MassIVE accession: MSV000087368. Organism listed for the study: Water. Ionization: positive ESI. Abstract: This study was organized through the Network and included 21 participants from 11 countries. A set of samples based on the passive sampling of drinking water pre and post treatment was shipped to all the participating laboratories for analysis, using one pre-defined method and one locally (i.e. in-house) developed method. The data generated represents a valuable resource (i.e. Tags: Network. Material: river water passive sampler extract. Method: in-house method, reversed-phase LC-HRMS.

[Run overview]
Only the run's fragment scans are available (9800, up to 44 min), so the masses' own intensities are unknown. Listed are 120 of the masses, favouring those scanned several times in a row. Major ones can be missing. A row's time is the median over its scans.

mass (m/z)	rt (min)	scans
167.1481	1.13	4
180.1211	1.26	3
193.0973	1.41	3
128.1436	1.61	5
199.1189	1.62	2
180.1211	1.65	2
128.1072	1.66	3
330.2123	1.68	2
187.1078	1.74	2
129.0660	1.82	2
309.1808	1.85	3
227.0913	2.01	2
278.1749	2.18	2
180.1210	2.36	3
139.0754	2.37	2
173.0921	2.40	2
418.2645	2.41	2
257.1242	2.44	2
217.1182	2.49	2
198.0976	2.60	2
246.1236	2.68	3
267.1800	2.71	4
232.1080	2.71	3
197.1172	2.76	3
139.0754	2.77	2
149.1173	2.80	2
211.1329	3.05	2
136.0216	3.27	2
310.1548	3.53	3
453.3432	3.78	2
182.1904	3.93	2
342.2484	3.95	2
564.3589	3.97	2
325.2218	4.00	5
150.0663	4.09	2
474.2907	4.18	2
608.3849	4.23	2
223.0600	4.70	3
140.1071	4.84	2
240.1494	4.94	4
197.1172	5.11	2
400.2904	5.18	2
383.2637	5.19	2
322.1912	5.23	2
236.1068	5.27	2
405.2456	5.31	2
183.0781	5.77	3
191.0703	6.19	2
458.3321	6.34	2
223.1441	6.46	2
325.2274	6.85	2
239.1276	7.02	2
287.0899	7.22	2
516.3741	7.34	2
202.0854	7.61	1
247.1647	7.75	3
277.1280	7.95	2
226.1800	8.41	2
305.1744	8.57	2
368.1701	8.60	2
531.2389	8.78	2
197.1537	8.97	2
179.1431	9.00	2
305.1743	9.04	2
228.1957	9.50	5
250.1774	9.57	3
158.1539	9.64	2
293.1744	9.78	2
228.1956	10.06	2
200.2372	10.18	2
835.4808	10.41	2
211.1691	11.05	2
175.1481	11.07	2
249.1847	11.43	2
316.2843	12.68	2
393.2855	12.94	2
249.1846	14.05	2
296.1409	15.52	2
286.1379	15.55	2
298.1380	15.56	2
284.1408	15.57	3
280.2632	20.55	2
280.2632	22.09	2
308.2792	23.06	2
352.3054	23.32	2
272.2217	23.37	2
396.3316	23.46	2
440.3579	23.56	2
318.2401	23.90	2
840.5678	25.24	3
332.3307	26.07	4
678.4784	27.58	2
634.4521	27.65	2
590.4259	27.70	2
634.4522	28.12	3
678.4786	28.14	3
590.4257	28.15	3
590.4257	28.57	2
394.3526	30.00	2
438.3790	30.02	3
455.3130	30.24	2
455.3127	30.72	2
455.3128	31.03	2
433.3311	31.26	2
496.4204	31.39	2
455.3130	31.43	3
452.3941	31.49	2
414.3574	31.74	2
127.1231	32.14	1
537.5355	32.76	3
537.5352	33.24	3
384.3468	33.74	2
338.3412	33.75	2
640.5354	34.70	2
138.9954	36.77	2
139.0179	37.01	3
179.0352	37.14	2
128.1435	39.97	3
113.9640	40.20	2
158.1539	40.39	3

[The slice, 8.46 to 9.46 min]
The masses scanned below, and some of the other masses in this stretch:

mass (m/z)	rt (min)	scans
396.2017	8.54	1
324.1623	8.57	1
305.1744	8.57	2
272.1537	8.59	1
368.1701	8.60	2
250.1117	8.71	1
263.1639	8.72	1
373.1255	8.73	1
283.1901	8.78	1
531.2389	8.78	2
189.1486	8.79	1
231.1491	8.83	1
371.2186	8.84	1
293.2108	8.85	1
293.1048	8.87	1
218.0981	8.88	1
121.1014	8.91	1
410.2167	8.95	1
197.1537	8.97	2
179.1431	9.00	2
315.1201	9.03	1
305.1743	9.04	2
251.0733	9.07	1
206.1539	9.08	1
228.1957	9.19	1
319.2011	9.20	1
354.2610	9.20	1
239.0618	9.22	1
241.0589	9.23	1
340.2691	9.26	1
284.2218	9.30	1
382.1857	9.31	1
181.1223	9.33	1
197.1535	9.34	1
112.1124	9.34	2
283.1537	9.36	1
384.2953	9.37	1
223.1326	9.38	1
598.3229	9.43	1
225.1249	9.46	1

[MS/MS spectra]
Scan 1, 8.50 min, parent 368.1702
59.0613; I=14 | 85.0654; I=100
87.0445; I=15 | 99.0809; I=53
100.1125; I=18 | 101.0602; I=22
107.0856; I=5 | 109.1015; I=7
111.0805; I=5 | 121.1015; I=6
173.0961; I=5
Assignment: Peaks explained: 99.0809 C6H11O+, 85.0654 C5H9O+. Ion formula probably C18H26NO7+.

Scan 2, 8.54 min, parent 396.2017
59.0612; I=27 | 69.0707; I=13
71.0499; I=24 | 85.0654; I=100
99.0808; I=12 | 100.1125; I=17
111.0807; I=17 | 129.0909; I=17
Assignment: Assigned ions: 111.0807 C7H11O+, 85.0654 C5H9O+, 71.0499 C4H7O+. Ion formula probably C20H30NO7+.

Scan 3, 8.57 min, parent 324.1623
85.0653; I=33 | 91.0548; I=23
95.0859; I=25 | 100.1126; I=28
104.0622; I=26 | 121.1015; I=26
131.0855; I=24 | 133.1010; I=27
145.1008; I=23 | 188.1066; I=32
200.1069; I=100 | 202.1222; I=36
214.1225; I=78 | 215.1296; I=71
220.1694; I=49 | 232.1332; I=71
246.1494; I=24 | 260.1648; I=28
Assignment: Fragment formulas: 232.1332 C14H18NO2+, 220.1694 C14H22NO+, 214.1225 C14H16NO+, 200.1069 C13H14NO+. Ion formula probably C17H26NO3S+.

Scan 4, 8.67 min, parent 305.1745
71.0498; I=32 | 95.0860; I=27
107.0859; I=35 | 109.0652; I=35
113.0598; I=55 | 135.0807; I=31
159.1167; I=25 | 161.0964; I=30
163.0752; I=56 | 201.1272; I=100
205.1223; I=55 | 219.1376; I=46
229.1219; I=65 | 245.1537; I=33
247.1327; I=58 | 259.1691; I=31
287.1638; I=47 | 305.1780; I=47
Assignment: Fragment formulas: 247.1327 C15H19O3+, 229.1219 C15H17O2+, 205.1223 C13H17O2+, 201.1272 C14H17O+, 163.0752 C10H11O2+, 113.0598 C6H9O2+. Composition C18H25O4+; not identified further.

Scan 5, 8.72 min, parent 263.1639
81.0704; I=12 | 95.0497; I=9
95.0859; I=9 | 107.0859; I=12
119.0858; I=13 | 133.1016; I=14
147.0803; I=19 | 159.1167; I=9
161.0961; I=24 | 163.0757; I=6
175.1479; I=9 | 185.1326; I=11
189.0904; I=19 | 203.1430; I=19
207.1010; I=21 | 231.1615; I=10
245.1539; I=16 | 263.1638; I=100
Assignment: Assigned ions: 245.1539 C16H21O2+, 207.1010 C12H15O3+, 203.1430 C14H19O+, 189.0904 C12H13O2+, 161.0961 C11H13O+, 147.0803 C10H11O+. Composition C16H23O3+; not identified further. Possibly formed in the source.

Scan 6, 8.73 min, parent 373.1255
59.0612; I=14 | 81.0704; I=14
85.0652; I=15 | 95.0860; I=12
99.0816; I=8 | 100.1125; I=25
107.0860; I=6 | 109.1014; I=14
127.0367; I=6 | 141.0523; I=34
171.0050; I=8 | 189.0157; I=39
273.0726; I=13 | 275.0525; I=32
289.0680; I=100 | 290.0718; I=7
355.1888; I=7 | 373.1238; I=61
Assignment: By mass alone: 109.1014 C8H13+, 107.0860 C8H11+, 100.1125 C6H14N+, 95.0860 C7H11+, 85.0652 C5H9O+. No formula scored well. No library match.

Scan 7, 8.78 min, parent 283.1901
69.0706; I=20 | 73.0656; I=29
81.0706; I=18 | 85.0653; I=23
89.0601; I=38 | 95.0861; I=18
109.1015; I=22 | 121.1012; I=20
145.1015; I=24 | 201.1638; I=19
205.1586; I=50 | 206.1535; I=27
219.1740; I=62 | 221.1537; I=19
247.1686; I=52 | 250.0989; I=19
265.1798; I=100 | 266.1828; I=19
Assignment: Assigned product ions: 265.1798 C16H25O3+, 219.1740 C15H23O+. C16H27O4+; most likely C16H26O4 as [M+H]+. No structure assigned.

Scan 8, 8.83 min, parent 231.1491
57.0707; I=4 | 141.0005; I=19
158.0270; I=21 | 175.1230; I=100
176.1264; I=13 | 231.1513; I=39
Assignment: Fragment formulas: 175.1230 C11H15N2+, 57.0707 C4H9+. Ion formula probably C14H19N2O+.

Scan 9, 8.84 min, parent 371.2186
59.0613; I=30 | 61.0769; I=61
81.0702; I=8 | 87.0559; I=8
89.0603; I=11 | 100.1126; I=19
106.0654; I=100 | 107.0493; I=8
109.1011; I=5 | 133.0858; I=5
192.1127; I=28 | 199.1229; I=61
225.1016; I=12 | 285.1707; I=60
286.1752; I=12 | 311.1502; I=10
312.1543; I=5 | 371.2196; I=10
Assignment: Tentatively CN(C)NC(=O)Nc1ccc(Cc2ccc(NC(=O)NN(C)C)cc2)cc1 (C19H26N6O2, [M+H]+).
Ranked candidates for C19H26N6O2 [M+H]+: CN(C)NC(=O)Nc1ccc(Cc2ccc(NC(=O)NN(C)C)cc2)cc1 51%; CN(C)NC(=O)Nc1ccccc1Cc1ccccc1NC(=O)NN(C)C 5%; something else 44%

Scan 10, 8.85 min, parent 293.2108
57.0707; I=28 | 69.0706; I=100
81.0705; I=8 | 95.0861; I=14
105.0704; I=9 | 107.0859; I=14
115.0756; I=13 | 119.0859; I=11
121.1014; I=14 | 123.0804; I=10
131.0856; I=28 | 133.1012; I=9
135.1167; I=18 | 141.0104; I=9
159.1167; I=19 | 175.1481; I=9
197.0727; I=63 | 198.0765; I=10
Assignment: Assigned product ions: 159.1167 C12H15+, 135.1167 C10H15+, 131.0856 C10H11+, 107.0859 C8H11+, 69.0706 C5H9+, 57.0707 C4H9+. Composition C18H29O3+; not identified further.

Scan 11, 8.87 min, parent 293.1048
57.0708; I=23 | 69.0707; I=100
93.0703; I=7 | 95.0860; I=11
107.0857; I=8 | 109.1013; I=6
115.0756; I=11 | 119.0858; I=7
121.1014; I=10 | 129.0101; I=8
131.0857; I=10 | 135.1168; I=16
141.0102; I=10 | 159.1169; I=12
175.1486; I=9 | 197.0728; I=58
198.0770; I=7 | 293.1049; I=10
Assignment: Fragment formulas: 197.0728 C11H14ClO+, 159.1169 C12H15+, 135.1168 C10H15+, 115.0756 C6H11O2+, 69.0707 C5H9+, 57.0708 C4H9+. [M+H]+ of C15H17ClN2O2: Climbazole, CC(C)(C)C(=O)C(Oc1ccc(Cl)cc1)n1ccnc1, or an isomer much like it.
Ranked candidates for C15H17ClN2O2 [M+H]+: Climbazole, CC(C)(C)C(=O)C(Oc1ccc(Cl)cc1)n1ccnc1 31%; something else 69%

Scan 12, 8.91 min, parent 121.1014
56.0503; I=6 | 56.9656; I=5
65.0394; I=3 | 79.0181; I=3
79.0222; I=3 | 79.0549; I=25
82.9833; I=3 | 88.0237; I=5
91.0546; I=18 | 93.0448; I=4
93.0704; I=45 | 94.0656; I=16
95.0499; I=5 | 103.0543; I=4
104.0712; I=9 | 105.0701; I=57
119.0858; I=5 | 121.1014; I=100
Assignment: Peaks explained: 105.0701 C8H9+, 93.0704 C7H9+, 91.0546 C7H7+, 79.0549 C6H7+, 65.0394 C5H5+. Composition C9H13+; not identified further.

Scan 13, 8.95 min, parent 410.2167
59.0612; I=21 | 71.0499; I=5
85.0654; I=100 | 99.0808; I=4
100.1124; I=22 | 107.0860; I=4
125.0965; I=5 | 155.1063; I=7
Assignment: By mass alone: 155.1063 C9H15O2+, 125.0965 C8H13O+, 100.1124 C6H14N+. No formula scored well. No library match.

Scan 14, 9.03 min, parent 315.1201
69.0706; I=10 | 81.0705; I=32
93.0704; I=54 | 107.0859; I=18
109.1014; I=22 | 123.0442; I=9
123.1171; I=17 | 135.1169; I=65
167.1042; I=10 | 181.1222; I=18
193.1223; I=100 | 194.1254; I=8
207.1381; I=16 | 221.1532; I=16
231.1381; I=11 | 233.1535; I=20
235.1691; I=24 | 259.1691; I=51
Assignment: By mass alone: 135.1169 C10H15+, 123.1171 C9H15+, 109.1014 C8H13+, 107.0859 C8H11+, 93.0704 C7H9+. No formula scored well. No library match.

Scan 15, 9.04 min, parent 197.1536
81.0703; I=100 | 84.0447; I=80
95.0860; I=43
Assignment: Fragments: 95.0860 C7H11+, 81.0703 C6H9+. Composition C12H21O2+; not identified further.

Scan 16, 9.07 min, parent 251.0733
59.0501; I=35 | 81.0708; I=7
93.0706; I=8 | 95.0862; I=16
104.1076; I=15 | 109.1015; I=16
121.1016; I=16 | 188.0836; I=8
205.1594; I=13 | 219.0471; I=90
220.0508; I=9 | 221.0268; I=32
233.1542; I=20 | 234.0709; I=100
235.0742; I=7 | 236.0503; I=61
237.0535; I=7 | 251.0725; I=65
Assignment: Assigned ions: 221.0268 C11H9O3S+, 219.0471 C12H11O2S+, 121.1016 C9H13+, 95.0862 C7H11+, 93.0706 C7H9+, 59.0501 C3H7O+. C13H15O3S+; most likely C13H14O3S as [M+H]+. No structure assigned.
Ranked candidates for C13H14O3S [M+H]+: Dichocetide B, COc1cc([S+](C)[O-])c(OC)c2ccccc12 34%; something else 66%

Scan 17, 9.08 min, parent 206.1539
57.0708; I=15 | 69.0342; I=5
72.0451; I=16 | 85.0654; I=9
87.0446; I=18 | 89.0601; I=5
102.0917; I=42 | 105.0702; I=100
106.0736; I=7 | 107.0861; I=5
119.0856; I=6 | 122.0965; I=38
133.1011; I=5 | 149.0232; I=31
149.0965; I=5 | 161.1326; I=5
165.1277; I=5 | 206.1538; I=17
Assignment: Peaks explained: 122.0965 C8H12N+, 105.0702 C8H9+, 102.0917 C5H12NO+. C13H20NO+; most likely C13H19NO as [M+H]+. No structure assigned.
Ranked candidates for C13H19NO [M+H]+: N-(2-phenylethyl)pentanamide, CCCCC(=O)NCCc1ccccc1 7%; 3-methyl-n-(2-phenylethyl)butanamide, CC(C)CC(=O)NCCc1ccccc1 3%; something else 90%

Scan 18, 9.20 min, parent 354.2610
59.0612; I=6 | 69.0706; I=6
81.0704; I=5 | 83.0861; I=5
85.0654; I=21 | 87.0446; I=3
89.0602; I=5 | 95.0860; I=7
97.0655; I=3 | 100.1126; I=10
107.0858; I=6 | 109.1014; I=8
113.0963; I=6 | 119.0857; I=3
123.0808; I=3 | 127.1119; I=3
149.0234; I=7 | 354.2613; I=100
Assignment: Ion formula probably C18H37NNaO4+. Another ion of the same compound would help confirm this.

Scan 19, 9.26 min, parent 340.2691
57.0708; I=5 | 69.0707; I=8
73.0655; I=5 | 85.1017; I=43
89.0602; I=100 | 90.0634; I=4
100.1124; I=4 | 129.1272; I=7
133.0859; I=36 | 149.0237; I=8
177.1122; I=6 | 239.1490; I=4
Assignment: Fragment formulas: 177.1122 C8H17O4+, 133.0859 C6H13O3+, 129.1272 C8H17O+, 89.0602 C4H9O2+, 85.1017 C6H13+, 69.0707 C5H9+. C16H38NO6+; most likely C16H34O6 as [M+NH4]+. No structure assigned.

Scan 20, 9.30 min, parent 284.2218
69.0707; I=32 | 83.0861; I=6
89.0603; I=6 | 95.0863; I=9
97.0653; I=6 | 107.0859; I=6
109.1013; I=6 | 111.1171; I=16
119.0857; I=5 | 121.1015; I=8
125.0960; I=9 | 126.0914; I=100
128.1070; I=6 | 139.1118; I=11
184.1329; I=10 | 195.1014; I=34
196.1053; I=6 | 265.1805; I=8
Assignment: Fragment formulas: 139.1118 C9H15O+, 126.0914 C7H12NO+, 111.1171 C8H15+, 69.0707 C5H9+. Composition C16H30NO3+; not identified further.

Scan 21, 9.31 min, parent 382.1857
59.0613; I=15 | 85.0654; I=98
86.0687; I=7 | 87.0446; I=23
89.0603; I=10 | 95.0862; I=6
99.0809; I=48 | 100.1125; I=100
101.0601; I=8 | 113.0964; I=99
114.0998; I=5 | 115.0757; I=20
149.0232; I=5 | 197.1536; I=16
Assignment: Fragments: 113.0964 C7H13O+, 99.0809 C6H11O+, 87.0446 C4H7O2+, 85.0654 C5H9O+. Ion formula probably C19H28NO7+.

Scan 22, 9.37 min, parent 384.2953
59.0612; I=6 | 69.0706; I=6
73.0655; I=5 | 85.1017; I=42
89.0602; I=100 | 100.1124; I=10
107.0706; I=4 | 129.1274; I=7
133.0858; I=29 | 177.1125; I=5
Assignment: C18H42NO7+; most likely C18H38O7 as [M+NH4]+. No structure assigned. Class: Organooxygen compounds.
Ranked candidates for C18H38O7 [M+NH4]+: CCCCCCOCCOCCOCCOCCOCCOCCO 16%; CCC(C)CCOCCOCCOCCOCCOCCOCCO 10%; CC(C)CCCOCCOCCOCCOCCOCCOCCO (in silico) 4%; something else 70%

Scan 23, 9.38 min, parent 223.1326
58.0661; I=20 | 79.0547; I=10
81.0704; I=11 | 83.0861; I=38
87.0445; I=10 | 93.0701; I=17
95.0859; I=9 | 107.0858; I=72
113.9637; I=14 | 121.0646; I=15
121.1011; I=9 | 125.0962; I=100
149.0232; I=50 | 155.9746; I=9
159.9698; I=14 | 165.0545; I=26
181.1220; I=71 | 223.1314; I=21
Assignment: Assigned ions: 181.1220 C11H17O2+, 125.0962 C8H13O+, 107.0858 C8H11+, 83.0861 C6H11+. Composition C13H19O3+; not identified further.

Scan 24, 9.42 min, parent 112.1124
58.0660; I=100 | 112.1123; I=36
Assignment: Ion formula probably C7H14N+. The call may need more than this one scan.
Ranked candidates for C7H14N [M]+: 1,1-dimethyl-3,6-dihydro-2H-pyridin-1-ium, C[N+]1(C)CC=CCC1 22%; something else 78%

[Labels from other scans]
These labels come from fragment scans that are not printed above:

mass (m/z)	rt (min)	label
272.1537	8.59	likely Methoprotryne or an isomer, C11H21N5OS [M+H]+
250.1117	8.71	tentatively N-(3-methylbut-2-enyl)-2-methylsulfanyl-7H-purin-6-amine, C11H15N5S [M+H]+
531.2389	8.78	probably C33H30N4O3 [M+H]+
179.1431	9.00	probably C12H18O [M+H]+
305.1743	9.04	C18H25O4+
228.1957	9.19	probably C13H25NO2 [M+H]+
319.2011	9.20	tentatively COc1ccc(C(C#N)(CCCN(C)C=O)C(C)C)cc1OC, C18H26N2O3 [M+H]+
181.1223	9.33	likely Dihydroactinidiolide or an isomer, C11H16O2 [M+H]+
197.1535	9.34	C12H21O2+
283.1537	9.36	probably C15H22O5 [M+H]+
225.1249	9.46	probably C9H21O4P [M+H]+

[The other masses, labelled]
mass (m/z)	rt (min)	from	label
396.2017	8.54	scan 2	tentatively C20H30NO7+
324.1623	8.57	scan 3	tentatively C17H26NO3S+
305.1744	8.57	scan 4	C18H25O4+
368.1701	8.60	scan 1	tentatively C18H26NO7+
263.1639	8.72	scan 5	C16H23O3+
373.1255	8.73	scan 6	no label
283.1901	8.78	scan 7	probably C16H26O4 [M+H]+
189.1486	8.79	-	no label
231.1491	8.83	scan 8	tentatively C14H19N2O+
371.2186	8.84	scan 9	tentatively CN(C)NC(=O)Nc1ccc(Cc2ccc(NC(=O)NN(C)C)cc2)cc1, C19H26N6O2 [M+H]+
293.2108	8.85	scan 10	C18H29O3+
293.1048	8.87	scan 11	Climbazole or an isomer, C15H17ClN2O2 [M+H]+
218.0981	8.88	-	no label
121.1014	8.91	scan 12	C9H13+
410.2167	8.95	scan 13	no label
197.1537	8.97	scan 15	C12H21O2+
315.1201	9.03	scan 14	no label
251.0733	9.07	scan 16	probably C13H14O3S [M+H]+
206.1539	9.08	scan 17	probably C13H19NO [M+H]+
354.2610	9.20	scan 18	tentatively C18H37NNaO4+
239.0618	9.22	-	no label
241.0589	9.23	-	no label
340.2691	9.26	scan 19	probably C16H34O6 [M+NH4]+
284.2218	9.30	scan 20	C16H30NO3+
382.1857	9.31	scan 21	tentatively C19H28NO7+
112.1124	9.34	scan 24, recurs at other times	tentatively C7H14N+ (perhaps background, or a peak's tail)
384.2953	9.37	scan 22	probably C18H38O7 [M+NH4]+
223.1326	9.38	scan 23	C13H19O3+
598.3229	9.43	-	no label